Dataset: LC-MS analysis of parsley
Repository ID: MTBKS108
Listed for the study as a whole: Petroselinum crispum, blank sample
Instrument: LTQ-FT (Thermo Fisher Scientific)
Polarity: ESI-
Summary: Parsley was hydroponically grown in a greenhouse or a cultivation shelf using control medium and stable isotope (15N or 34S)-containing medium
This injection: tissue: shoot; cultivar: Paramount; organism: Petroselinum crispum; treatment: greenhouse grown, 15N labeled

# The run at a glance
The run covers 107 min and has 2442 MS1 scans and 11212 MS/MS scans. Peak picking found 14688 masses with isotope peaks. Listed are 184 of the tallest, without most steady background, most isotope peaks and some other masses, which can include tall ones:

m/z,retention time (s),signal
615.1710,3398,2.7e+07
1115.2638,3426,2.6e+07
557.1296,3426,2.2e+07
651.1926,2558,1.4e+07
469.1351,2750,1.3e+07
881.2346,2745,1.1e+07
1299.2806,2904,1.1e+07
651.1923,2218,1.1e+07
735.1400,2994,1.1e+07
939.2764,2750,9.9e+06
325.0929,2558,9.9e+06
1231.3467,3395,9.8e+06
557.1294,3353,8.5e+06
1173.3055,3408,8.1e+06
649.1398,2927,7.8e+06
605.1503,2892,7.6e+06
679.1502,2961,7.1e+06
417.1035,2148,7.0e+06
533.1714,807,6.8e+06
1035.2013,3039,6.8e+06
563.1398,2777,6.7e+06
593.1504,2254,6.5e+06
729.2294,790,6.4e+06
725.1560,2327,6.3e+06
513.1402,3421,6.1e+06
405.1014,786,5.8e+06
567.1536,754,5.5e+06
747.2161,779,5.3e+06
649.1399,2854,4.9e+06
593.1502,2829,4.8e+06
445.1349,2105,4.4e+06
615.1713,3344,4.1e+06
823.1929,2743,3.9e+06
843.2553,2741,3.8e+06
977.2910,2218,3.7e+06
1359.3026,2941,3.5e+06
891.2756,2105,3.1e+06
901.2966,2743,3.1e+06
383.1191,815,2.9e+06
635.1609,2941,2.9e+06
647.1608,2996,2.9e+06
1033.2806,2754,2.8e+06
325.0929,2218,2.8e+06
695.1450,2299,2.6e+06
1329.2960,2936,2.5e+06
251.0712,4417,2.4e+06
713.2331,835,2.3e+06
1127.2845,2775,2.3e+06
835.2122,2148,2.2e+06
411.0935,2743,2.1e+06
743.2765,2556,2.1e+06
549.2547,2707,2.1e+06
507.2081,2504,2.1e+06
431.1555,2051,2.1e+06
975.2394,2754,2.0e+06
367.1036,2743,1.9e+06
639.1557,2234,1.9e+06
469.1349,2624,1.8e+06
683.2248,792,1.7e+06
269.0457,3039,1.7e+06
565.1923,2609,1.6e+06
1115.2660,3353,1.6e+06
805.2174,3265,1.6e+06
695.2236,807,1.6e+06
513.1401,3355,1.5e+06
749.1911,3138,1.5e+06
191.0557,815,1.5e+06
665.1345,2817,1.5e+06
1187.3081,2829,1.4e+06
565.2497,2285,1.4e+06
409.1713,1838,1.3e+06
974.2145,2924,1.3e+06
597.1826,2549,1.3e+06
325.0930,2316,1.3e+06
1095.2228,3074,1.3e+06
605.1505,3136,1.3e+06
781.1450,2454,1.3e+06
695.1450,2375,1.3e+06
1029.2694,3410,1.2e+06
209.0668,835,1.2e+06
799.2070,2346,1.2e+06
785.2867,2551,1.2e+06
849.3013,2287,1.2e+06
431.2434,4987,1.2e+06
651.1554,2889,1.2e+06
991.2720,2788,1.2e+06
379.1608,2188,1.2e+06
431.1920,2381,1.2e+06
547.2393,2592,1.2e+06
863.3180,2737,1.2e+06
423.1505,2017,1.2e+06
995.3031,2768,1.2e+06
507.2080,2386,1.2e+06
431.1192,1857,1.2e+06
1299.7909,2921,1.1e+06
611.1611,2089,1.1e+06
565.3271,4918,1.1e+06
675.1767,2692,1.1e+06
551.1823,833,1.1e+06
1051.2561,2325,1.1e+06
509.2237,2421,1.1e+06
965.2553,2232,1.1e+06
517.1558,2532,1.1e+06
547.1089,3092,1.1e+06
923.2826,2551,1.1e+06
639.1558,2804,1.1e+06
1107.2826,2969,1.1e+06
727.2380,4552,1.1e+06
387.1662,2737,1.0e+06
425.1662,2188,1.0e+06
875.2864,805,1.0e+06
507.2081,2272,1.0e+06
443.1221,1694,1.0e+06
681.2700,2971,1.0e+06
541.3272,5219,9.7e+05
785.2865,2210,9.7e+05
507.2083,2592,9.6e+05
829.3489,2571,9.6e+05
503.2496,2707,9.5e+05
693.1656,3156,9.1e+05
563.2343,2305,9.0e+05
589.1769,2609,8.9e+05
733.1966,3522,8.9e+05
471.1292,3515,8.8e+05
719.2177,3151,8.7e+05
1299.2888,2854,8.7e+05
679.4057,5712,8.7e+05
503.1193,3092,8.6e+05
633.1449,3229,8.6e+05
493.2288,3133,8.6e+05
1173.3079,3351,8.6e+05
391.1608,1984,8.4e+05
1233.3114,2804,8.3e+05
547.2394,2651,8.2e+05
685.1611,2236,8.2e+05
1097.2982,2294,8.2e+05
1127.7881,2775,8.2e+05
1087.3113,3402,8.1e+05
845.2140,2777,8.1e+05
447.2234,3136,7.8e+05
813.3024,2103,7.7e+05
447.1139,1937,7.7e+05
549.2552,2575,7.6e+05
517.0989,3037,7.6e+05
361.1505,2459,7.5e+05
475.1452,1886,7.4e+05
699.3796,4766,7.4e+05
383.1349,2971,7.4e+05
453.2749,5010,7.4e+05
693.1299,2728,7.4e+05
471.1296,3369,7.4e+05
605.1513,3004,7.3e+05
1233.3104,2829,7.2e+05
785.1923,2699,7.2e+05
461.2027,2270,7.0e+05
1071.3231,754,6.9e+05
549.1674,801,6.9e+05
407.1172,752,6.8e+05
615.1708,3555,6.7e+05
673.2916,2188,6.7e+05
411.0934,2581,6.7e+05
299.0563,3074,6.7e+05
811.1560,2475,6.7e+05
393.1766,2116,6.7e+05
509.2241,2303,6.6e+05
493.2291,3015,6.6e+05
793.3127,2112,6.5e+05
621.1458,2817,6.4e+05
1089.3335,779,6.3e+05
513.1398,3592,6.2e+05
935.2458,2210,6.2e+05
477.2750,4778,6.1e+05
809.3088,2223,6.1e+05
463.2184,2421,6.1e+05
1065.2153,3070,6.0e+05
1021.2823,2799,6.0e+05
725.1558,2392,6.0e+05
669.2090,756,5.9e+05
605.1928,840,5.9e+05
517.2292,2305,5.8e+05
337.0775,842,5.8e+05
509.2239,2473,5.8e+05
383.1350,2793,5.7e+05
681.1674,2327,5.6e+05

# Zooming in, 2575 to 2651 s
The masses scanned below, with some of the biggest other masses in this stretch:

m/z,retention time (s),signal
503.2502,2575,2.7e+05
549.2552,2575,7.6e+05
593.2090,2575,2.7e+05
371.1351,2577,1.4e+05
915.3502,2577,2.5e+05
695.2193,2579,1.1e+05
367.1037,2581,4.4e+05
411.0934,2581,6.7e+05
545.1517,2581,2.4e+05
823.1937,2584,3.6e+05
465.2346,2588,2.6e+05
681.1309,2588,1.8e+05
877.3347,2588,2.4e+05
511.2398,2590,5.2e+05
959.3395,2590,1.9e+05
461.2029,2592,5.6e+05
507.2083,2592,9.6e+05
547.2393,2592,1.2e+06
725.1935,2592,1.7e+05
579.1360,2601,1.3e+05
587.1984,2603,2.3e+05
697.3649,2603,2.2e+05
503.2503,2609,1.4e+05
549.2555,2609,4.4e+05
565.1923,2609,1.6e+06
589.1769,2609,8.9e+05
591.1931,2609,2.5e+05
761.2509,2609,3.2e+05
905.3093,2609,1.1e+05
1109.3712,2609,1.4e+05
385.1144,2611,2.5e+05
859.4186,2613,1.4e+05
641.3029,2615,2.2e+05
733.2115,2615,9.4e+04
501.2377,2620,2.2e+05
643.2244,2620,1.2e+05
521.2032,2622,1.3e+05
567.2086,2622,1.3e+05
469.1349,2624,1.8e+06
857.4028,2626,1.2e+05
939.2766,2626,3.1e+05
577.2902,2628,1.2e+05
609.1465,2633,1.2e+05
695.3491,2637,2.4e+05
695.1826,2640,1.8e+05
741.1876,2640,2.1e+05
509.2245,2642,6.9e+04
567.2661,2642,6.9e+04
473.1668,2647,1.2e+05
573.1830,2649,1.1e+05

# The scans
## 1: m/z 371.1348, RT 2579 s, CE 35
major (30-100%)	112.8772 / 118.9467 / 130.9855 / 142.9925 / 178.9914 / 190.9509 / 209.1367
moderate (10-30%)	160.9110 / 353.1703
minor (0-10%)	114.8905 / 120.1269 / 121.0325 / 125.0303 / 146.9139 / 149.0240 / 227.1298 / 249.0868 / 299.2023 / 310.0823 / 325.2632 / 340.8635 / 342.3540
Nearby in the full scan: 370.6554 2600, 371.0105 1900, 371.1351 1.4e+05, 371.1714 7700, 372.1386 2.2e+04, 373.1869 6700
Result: Tentative composition C17H23O9-. A better scan would help confirm this. Some main peaks are unassigned, so the spectrum may be mixed.

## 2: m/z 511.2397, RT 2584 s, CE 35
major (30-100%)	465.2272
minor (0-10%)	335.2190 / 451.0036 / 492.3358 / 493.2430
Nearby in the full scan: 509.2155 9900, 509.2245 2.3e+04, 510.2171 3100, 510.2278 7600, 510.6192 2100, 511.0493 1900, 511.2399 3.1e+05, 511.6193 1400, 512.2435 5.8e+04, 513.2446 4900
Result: Ion formula C22H39O13-; adduct and structure open. A better scan would help confirm this.

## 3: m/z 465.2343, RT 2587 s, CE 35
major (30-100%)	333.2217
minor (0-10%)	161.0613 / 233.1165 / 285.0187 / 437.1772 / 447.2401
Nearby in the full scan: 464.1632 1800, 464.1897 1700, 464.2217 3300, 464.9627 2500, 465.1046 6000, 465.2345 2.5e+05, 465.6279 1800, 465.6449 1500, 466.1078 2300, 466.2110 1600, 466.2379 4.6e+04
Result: Comes out with scan 2, and the two masses fit one molecule, C21H38O11, as [M+HCOO]- there and [M-H]- here. The ion is then C21H37O11-.

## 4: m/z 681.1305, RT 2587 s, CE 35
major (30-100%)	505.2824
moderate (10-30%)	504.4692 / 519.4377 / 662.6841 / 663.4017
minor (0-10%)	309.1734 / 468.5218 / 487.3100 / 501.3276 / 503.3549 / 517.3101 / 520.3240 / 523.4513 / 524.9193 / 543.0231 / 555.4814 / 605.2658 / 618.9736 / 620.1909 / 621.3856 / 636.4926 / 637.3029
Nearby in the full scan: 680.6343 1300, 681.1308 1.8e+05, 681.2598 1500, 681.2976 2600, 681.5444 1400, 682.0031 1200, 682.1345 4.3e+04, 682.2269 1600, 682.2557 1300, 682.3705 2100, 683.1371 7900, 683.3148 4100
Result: Tentative composition C29H29O19-. Some main peaks are unassigned, so the spectrum may be mixed.

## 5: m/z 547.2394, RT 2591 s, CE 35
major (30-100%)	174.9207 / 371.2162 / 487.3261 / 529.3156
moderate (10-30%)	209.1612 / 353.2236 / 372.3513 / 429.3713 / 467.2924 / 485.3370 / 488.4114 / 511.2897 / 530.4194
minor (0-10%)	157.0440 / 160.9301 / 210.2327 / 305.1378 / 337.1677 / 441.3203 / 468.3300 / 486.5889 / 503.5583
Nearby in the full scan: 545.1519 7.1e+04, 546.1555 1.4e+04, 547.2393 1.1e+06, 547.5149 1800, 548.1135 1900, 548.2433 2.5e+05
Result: Appears at about the same time as scan 2, and together they fit one molecule, C21H38O11, as [M+HCOO]- there and [M-H+CH3COONa]- here. Without that clue: Tentative composition C25H39O13-. A better scan would help confirm this. Some main peaks are unassigned, so the spectrum may be mixed.

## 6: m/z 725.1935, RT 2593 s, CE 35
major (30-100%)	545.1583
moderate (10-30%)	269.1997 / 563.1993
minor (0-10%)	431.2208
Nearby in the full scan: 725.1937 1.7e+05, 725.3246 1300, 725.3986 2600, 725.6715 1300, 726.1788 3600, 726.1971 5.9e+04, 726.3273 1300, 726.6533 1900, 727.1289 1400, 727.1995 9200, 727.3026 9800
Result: Tentative composition C32H37O19-. A better scan would help confirm this. Some main peaks are unassigned, so the spectrum may be mixed.

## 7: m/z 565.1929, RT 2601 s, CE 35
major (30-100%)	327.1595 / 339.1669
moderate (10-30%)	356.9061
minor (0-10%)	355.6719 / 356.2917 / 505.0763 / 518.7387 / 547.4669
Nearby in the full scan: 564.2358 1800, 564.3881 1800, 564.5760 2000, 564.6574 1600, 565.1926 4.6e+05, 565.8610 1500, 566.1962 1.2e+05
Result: Formula candidates: C27H33O13-, score 0.91. If right, neutral C27H34O13, [M-H]-.

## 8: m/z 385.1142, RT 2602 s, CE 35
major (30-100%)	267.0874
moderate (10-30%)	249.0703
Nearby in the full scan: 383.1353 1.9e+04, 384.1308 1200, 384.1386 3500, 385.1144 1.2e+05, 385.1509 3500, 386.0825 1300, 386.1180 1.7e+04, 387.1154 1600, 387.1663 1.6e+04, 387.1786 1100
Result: Tentative composition C17H21O10-. (p = 0.88).
Peaks:
- 267.0874 = C13H15O6-

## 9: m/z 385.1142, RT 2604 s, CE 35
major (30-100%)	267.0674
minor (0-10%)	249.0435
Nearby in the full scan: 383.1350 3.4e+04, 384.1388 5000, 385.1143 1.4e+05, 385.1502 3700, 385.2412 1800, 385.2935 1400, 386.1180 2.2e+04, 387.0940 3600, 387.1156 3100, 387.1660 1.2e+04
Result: Tentative composition C17H21O10-. A better scan would help confirm this. (p = 0.86).
Peaks:
- 267.0674 = C16H11O4-

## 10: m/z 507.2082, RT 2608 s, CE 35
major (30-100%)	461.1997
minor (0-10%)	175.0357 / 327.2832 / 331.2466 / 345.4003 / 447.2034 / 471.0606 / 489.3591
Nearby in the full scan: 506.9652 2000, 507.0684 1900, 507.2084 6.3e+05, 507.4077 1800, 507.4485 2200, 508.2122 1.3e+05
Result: Tentative composition C22H35O13-. A better scan would help confirm this.

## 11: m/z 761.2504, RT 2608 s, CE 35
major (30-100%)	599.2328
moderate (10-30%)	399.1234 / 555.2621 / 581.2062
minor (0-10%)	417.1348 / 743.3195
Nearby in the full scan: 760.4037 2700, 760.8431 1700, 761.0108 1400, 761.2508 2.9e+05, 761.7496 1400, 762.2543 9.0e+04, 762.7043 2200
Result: Tentative composition C33H45O20-. (p = 0.63).
Peaks:
- 399.1234 = C25H19O5-
- 417.1348 = C25H21O6-
- 581.2062 = C24H37O16-
- 599.2328 = C28H39O14-

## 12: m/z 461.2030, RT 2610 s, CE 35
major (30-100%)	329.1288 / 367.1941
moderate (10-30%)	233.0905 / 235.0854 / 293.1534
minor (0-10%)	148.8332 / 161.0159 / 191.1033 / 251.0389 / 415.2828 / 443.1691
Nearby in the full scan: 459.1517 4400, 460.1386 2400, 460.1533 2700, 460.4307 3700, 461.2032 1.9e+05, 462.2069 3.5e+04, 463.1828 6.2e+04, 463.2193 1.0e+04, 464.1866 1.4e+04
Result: Tentative composition C21H33O11-. This ion alone may not settle the call.

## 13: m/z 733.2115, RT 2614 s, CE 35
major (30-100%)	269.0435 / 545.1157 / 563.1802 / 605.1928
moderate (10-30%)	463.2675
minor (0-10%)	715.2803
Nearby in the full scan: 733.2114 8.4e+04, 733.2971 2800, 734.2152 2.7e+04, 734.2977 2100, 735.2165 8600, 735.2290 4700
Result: Formula candidates: C34H41N2O12S2-, score 0.09.

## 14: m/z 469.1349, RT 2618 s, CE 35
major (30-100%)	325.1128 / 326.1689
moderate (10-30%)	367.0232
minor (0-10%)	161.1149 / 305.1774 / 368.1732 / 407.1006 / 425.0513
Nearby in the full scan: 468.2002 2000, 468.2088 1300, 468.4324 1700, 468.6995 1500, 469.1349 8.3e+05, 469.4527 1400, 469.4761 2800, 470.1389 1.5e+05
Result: Tentative composition C21H25O12-.

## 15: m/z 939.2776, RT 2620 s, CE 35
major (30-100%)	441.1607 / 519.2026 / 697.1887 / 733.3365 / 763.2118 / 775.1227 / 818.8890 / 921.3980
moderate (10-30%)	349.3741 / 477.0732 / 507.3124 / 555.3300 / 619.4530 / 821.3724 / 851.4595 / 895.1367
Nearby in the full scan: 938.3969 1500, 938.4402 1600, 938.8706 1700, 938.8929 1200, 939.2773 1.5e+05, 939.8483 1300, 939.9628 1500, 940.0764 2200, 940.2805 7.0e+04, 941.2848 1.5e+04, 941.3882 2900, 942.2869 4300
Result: Tentative composition C42H51O24-.

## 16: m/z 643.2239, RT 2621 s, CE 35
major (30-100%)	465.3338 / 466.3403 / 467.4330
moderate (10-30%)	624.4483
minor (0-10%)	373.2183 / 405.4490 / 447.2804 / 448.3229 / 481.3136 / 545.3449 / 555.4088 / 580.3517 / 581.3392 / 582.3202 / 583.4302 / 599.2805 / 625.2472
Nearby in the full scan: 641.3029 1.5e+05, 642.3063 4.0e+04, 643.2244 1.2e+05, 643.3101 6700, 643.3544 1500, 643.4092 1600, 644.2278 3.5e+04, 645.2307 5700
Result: Tentative composition C29H39O16-. A better scan would help confirm this. Some main peaks are unassigned, so the spectrum may be mixed.

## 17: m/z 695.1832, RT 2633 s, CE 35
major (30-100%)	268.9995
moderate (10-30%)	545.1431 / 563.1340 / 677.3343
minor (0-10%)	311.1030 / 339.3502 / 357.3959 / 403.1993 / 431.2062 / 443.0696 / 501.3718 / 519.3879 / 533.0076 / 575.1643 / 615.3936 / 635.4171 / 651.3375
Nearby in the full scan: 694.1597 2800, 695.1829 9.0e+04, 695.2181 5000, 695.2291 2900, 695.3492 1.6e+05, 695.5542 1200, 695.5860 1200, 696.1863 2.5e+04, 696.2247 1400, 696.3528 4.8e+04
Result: Tentative composition C31H35O18-. This ion alone may not settle the call. (p = 0.78) The spectrum may be mixed.
Peaks:
- 431.2062 = C24H31O7-
- 443.0696 = C14H19O16-
- 545.1431 = C30H25O10-
- 575.1643 = C24H31O16-

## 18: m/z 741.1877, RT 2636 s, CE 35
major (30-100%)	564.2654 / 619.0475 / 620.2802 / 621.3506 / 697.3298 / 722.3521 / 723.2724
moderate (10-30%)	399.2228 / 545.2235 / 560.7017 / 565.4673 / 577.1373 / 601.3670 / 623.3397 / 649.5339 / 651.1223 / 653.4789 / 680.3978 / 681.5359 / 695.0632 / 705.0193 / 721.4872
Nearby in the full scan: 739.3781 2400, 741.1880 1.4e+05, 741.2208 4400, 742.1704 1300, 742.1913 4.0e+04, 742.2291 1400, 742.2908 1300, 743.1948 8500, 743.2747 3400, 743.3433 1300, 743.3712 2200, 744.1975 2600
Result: Tentative composition C32H37O20-. Some main peaks are unassigned, so the spectrum may be mixed.

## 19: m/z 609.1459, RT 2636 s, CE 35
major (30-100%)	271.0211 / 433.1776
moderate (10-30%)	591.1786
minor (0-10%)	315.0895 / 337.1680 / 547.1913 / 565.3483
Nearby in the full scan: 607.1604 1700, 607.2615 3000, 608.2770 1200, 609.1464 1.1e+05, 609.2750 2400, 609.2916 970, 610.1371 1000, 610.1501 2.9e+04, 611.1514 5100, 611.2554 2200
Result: Ion formula C27H29O16-; adduct and structure open. A better scan would help confirm this. Some main peaks are unassigned, so the spectrum may be mixed.

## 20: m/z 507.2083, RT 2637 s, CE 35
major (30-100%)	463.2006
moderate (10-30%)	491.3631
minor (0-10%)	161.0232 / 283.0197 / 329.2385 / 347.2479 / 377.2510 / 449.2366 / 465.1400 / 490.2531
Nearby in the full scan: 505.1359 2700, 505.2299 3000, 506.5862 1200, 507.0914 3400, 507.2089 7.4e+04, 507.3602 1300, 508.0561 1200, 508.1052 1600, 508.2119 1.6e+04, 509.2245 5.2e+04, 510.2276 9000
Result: Tentative composition C22H35O13-. A better scan would help confirm this. Some main peaks are unassigned, so the spectrum may be mixed.

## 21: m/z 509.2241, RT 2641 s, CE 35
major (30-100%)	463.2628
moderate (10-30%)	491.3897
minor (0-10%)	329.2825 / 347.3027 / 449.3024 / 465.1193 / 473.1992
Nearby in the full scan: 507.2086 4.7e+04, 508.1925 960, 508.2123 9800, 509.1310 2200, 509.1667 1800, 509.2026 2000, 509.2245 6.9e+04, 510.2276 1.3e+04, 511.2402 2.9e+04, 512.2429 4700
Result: Tentative composition C22H37O13-. A better scan would help confirm this. Some main peaks are unassigned, so the spectrum may be mixed.

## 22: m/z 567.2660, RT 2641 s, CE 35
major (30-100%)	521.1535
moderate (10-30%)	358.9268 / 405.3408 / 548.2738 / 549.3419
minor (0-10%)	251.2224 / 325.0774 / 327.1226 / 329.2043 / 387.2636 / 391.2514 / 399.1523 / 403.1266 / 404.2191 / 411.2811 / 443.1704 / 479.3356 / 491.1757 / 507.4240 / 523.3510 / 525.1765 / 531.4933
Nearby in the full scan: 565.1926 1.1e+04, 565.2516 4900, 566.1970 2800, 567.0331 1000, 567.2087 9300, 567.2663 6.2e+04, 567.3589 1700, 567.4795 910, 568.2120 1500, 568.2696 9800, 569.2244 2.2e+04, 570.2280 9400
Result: Tentative composition C25H43O14-. A better scan would help confirm this. Some main peaks are unassigned, so the spectrum may be mixed.

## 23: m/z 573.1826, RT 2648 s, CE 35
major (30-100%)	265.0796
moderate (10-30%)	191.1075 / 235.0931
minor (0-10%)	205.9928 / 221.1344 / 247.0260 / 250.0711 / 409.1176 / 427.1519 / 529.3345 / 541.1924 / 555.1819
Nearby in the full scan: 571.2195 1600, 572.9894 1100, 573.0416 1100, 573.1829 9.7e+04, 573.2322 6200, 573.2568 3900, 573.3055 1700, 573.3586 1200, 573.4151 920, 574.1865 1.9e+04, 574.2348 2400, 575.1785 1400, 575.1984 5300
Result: Formula candidates: C17H39N2O15P2-, score 0.17.

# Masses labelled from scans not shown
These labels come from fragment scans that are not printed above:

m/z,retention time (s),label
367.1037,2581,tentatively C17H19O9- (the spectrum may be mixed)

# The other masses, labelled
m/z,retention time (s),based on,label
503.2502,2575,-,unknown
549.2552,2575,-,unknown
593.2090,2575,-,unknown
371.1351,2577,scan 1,tentatively C17H23O9- (the spectrum may be mixed)
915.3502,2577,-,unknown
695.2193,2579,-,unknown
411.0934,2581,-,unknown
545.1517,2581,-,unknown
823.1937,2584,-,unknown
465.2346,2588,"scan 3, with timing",probably [M-H]- of the molecule that gives 511.2398 (C21H38O11)
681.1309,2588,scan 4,tentatively C29H29O19- (the spectrum may be mixed)
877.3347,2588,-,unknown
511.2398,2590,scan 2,"probably C22H39O13-, which with 465.2346 fits [M+HCOO]- of C21H38O11"
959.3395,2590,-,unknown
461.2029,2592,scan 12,tentatively C21H33O11-
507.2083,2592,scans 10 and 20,tentatively C22H35O13-
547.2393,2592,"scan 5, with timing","tentatively C25H39O13- (the spectrum may be mixed), though it may just be [M-H+CH3COONa]- of the molecule that gives 511.2398 (C21H38O11)"
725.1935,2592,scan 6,tentatively C32H37O19- (the spectrum may be mixed)
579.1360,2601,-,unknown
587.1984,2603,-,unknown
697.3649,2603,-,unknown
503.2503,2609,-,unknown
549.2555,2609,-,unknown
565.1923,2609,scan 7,unknown
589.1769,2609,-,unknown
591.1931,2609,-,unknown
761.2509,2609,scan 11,tentatively C33H45O20-
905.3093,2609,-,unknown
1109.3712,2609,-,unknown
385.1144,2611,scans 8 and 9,tentatively C17H21O10-
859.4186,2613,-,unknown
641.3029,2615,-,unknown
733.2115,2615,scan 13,unknown
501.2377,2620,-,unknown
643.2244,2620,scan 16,tentatively C29H39O16- (the spectrum may be mixed)
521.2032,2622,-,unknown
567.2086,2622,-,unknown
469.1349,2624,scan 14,tentatively C21H25O12-
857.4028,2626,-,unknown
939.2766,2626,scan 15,tentatively C42H51O24-
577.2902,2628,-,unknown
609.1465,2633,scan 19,probably C27H29O16- (the spectrum may be mixed)
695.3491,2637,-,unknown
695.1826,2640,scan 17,tentatively C31H35O18- (the spectrum may be mixed)
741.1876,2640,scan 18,tentatively C32H37O20- (the spectrum may be mixed)
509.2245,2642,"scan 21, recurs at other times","tentatively C22H37O13- (the spectrum may be mixed) (perhaps background, or a peak's tail)"
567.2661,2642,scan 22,tentatively C25H43O14- (the spectrum may be mixed)
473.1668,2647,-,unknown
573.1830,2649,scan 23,unknown

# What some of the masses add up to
- At 2590 s, 2 masses probably come from one molecule, C21H38O11: 511.2398 [M+HCOO]- and 465.2346 [M-H]-.